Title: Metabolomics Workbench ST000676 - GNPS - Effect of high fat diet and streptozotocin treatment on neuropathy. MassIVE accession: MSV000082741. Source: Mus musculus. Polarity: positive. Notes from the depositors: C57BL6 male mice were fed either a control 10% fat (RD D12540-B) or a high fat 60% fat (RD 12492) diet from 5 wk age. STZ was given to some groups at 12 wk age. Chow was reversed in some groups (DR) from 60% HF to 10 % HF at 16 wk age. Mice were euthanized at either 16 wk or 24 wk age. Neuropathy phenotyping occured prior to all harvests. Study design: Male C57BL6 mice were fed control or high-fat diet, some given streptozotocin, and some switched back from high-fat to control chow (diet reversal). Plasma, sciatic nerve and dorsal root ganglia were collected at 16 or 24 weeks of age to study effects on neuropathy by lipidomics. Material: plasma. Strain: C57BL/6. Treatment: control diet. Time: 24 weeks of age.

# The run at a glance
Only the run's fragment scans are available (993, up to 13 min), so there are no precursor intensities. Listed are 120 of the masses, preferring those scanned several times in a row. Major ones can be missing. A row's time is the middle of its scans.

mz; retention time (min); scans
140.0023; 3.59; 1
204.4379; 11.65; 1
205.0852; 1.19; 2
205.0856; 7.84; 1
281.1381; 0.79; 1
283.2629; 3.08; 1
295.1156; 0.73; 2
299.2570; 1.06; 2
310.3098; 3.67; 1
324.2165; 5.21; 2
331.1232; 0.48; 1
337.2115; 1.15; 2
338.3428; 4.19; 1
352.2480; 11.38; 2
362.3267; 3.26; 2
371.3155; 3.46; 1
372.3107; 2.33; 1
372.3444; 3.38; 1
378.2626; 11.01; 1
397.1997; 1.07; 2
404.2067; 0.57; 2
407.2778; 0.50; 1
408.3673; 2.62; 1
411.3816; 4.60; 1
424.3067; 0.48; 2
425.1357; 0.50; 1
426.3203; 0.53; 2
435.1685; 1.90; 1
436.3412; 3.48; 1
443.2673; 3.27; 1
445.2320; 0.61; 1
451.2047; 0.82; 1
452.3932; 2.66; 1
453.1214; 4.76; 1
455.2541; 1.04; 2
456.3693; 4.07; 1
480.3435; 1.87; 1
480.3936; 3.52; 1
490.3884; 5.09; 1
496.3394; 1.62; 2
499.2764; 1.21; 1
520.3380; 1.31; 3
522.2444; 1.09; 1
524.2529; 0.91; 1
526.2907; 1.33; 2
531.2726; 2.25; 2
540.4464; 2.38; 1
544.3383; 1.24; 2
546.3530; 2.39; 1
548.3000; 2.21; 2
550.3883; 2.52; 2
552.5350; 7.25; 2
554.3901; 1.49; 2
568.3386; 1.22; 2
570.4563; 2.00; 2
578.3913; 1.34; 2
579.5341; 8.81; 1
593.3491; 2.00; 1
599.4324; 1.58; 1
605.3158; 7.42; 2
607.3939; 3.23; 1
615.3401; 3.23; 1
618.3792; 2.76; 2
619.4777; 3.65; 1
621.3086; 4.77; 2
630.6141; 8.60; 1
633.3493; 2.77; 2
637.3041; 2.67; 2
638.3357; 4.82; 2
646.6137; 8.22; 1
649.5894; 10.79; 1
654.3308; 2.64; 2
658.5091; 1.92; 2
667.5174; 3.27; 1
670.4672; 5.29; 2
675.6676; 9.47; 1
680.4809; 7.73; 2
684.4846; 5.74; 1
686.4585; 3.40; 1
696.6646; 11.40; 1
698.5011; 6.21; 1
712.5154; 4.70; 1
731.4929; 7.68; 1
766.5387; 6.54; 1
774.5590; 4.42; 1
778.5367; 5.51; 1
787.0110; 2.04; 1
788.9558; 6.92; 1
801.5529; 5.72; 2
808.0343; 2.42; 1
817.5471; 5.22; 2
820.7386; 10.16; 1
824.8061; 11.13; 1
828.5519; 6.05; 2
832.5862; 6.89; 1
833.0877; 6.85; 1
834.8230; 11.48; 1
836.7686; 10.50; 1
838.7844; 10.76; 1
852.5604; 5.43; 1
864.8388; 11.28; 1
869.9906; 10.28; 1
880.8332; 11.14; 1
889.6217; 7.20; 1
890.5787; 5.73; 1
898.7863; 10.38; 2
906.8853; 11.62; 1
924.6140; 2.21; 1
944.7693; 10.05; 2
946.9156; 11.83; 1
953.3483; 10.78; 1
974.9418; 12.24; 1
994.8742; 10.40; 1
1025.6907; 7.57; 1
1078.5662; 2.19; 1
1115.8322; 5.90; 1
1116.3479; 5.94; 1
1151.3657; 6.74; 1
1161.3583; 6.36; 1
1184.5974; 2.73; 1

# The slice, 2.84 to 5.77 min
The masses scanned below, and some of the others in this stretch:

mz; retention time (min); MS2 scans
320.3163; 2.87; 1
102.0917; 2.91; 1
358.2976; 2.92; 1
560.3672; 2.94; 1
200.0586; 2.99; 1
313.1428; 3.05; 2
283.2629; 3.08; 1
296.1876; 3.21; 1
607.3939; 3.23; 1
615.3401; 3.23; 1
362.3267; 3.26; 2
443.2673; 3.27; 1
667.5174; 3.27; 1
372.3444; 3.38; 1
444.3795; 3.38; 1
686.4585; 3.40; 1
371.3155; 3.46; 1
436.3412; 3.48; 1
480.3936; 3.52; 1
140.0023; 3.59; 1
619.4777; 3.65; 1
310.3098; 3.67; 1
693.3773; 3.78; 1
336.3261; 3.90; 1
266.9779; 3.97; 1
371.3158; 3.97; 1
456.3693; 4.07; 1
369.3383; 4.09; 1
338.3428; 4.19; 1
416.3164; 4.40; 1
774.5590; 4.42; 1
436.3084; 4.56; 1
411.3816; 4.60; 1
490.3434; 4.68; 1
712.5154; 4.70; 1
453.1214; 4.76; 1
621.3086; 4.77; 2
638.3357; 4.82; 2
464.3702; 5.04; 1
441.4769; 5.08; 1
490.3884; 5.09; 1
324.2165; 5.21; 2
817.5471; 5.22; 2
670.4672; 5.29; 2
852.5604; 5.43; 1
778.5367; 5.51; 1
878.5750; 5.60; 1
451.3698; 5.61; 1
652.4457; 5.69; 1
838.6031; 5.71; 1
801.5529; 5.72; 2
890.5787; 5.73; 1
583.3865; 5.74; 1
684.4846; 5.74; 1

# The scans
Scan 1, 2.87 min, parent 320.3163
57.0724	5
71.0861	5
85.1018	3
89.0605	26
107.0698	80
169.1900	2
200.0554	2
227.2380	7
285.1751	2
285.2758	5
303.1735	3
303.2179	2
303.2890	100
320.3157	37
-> [M+NH4]+ of C18H38O3; a weak lead is 2-(2-tetradecoxyethoxy)ethanol, CCCCCCCCCCCCCCOCCOCCO or something close to it.
Fragment ions: 71.0861: C5H11+ | 107.0698: C4H11O3+ | 303.2890: C18H39O3+ (NH3 lost) | 320.3157: C18H42NO3+ precursor

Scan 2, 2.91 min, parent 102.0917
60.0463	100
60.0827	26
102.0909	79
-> Tentative composition C5H12NO+.

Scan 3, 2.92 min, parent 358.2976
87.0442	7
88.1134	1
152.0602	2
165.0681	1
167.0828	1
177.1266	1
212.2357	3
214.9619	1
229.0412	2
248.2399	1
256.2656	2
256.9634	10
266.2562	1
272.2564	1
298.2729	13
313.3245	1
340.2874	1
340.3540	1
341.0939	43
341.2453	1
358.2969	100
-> Tentative composition C20H40NO4+.

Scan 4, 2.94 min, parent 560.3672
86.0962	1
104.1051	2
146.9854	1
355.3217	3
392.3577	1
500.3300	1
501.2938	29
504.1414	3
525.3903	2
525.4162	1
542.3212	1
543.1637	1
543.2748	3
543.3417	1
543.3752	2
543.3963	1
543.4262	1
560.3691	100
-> Ion C27H56NNaO7P+, likely [M+Na]+ of C27H56NO7P; structure open. Likely class: Glycerophospholipids.
Fragment ions: 355.3217: C22H43O3+ | 501.2938: C24H47NaO7P+ (C3H9N lost) | 543.3417: C27H53NaO7P+ (NH3 lost) | 560.3691: C27H56NNaO7P+ precursor

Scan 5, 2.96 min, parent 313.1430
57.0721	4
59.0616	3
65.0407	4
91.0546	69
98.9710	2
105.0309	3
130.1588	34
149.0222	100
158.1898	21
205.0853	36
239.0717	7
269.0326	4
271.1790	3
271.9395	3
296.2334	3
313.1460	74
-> [M+H]+ of C19H20O4; probably Benzyl butyl phthalate, CCCCOC(=O)c1ccccc1C(=O)OCc1ccccc1 or a near isomer. This scan alone may not settle the call.
Fragment ions: 91.0546: C7H7+ | 149.0222: C8H5O3+ | 205.0853: C12H13O3+ | 313.1460: C19H21O4+ precursor

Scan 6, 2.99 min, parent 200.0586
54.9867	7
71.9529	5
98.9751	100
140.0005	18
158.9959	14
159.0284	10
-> Likely calcium adduct ion: CaC7H14NO3+.

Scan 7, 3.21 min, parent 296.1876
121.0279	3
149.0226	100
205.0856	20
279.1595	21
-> [M+NH4]+ of C16H22O4; a weak lead is Dibutyl phthalate, CCCCOC(=O)c1ccccc1C(=O)OCCCC or something close to it.
Fragment ions: 149.0226: C8H5O3+ | 279.1595: C16H23O4+ (NH3 lost)

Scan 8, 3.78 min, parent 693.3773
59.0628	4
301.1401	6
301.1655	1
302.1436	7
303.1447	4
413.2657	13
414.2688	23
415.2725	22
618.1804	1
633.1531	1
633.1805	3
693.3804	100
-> Candidate ion formulas, none certain: C37H58O10P+, score 0.10. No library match.

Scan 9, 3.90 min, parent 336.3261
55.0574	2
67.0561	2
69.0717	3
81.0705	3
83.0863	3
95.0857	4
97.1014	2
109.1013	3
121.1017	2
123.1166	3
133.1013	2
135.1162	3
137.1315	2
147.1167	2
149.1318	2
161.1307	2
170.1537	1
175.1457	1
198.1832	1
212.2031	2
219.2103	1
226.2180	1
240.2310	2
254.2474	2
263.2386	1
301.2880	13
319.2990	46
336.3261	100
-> Composition C22H42NO+; not identified further.
Fragment ions: 81.0705: C6H9+ | 83.0863: C6H11+ | 95.0857: C7H11+ | 97.1014: C7H13+ | 109.1013: C8H13+ | 121.1017: C9H13+ | 123.1166: C9H15+ | 133.1013: C10H13+ | 135.1162: C10H15+ | 240.2310: C15H30NO+ (C7H12 lost) | 254.2474: C16H32NO+ (C6H10 lost) | 301.2880: C22H37+ (H2O + NH3 lost) | 319.2990: C22H39O+ (NH3 lost) | 336.3261: C22H42NO+ precursor

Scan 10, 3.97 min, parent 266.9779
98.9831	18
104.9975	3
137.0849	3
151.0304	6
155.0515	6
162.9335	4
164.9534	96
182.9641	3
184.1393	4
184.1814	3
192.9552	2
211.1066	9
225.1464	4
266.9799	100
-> Reads as inorganic or metal-containing ion.

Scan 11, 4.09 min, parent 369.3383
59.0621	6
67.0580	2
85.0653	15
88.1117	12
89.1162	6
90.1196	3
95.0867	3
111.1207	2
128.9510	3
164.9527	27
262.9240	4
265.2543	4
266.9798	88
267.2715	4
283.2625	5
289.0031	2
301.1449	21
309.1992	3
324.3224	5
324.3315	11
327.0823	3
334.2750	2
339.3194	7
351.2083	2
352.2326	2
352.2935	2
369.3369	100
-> By mass alone: 88.1117 C5H14N+, 85.0653 C5H9O+. No confident formula. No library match.

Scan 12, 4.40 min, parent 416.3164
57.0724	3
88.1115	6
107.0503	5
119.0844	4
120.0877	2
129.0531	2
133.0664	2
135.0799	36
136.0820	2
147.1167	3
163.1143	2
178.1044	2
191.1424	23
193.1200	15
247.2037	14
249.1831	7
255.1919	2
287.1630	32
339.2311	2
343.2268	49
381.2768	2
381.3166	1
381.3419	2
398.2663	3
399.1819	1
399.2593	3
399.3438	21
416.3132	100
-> Composition C26H42NO3+; not identified further. Likely class: Benzene and substituted derivatives.
Fragment ions: 119.0844: C9H11+ | 135.0799: C9H11O+ | 147.1167: C11H15+ | 191.1424: C13H19O+ | 247.2037: C17H27O+ | 249.1831: C16H25O2+ | 287.1630: C18H23O3+ | 339.2311: C23H31O2+ | 343.2268: C22H31O3+ (C4H11N lost) | 416.3132: C26H42NO3+ precursor
Candidates for C26H38O3 [M+NH4]+, with the chance of each: CC(C)(C)c1ccc(OCCCOCCCOc2ccc(C(C)(C)C)cc2)cc1 (in silico) 0.11 | not listed 0.89

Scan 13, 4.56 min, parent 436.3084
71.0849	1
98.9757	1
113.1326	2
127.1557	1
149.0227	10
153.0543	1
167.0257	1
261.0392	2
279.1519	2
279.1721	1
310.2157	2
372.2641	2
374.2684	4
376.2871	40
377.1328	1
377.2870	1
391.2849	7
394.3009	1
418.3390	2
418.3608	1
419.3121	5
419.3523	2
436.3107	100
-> Mass differences fit CH3NO to 391.2849, C2H4O2 to 376.2871. No confident formula. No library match.

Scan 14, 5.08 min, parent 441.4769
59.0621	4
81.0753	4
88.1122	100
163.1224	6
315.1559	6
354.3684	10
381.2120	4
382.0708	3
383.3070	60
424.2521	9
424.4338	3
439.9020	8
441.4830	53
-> By mass alone: 163.1224 C10H15N2+, 88.1122 C5H14N+. No confident formula. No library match.

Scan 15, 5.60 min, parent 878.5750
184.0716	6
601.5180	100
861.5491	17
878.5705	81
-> Ion C45H85NO13P+, likely [M+NH4]+ of C45H81O13P; structure open. Likely class: Glycerophospholipids.
Fragment ions: 184.0716: C5H15NO4P+ | 601.5180: C39H69O4+ | 861.5491: C45H82O13P+ (NH3 lost) | 878.5705: C45H85NO13P+ precursor

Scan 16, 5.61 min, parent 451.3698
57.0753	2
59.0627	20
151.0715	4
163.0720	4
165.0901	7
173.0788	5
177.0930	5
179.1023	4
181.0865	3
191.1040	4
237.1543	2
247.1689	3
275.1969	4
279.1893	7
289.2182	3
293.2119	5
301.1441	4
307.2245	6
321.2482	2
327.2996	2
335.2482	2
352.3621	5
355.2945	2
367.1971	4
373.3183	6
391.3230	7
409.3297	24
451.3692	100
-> No confident formula. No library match.

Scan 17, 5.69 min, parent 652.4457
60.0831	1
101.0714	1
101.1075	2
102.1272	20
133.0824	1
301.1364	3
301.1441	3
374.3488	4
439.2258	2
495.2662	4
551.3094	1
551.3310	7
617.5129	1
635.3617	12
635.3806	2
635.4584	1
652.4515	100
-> By mass alone: 102.1272 C6H16N+, 101.1075 C5H13N2+, 101.0714 C4H9N2O+. No confident formula. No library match.

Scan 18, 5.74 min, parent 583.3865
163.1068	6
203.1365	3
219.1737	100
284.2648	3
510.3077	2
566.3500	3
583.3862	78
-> Tentative composition C33H51N4O5+.
Fragment ions: 163.1068: C6H15N2O3+ | 219.1737: C15H23O+ | 583.3862: C33H51N4O5+ precursor
Candidates for C33H47N3O5 [M+NH4]+, with the chance of each: CC(C)(C)c1cc(Cn2c(=O)[nH]c(=O)n(Cc3cc(C(C)(C)C)c(O)c(C(C)(C)C)c3)c2=O)cc(C(C)(C)C)c1O 0.28 | not listed 0.72

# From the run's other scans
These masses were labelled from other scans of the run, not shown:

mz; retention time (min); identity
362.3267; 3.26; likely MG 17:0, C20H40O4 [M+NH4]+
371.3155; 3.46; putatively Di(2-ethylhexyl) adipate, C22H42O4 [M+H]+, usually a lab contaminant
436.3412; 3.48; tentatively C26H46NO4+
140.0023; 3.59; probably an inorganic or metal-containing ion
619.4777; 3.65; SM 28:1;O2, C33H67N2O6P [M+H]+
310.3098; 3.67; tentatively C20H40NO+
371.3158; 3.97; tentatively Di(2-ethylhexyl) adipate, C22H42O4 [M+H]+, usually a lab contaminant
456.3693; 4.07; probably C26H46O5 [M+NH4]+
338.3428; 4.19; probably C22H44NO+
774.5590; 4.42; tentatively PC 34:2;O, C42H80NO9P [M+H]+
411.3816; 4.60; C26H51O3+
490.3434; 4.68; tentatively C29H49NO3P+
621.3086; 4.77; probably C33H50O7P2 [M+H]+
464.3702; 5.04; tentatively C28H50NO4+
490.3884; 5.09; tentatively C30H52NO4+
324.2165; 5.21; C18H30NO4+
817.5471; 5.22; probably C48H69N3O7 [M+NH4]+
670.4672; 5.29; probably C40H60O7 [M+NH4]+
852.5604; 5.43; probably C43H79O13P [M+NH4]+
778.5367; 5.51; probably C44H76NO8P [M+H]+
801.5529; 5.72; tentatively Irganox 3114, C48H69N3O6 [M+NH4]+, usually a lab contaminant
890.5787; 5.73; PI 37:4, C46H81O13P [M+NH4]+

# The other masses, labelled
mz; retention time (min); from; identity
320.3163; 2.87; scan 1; tentatively 2-(2-tetradecoxyethoxy)ethanol or an isomer, C18H38O3 [M+NH4]+, usually a lab contaminant
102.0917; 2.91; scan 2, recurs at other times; tentatively C5H12NO+ (perhaps background, or a peak's tail)
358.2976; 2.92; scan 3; tentatively C20H40NO4+
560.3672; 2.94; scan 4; probably C27H56NO7P [M+Na]+
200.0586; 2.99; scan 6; probably a calcium adduct ion
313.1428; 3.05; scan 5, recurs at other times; likely Benzyl butyl phthalate or an isomer, C19H20O4 [M+H]+, usually a lab contaminant (perhaps background, or a peak's tail)
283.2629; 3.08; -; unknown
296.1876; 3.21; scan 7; tentatively Dibutyl phthalate or an isomer, C16H22O4 [M+NH4]+, usually a lab contaminant
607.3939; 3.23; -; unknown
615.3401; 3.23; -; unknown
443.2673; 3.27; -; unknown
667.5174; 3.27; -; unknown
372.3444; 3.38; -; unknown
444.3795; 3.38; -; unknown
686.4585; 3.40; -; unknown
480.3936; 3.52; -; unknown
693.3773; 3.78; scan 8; unknown
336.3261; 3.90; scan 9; C22H42NO+
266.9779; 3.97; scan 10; probably an inorganic or metal-containing ion
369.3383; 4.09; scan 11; unknown
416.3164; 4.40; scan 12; C26H42NO3+
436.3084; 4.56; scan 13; unknown
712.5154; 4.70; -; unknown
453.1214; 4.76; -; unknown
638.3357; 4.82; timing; probably [M+NH4]+ of the molecule that gives 621.3086 (C33H50O7P2)
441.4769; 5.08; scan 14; unknown
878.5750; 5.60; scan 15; probably C45H81O13P [M+NH4]+
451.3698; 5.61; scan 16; unknown
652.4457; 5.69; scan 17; unknown
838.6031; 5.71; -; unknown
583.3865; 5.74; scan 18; tentatively C33H51N4O5+
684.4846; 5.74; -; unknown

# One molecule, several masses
- At 4.77 min, 2 masses probably come from one molecule, C33H50O7P2: 621.3086 [M+H]+ and 638.3357 [M+NH4]+.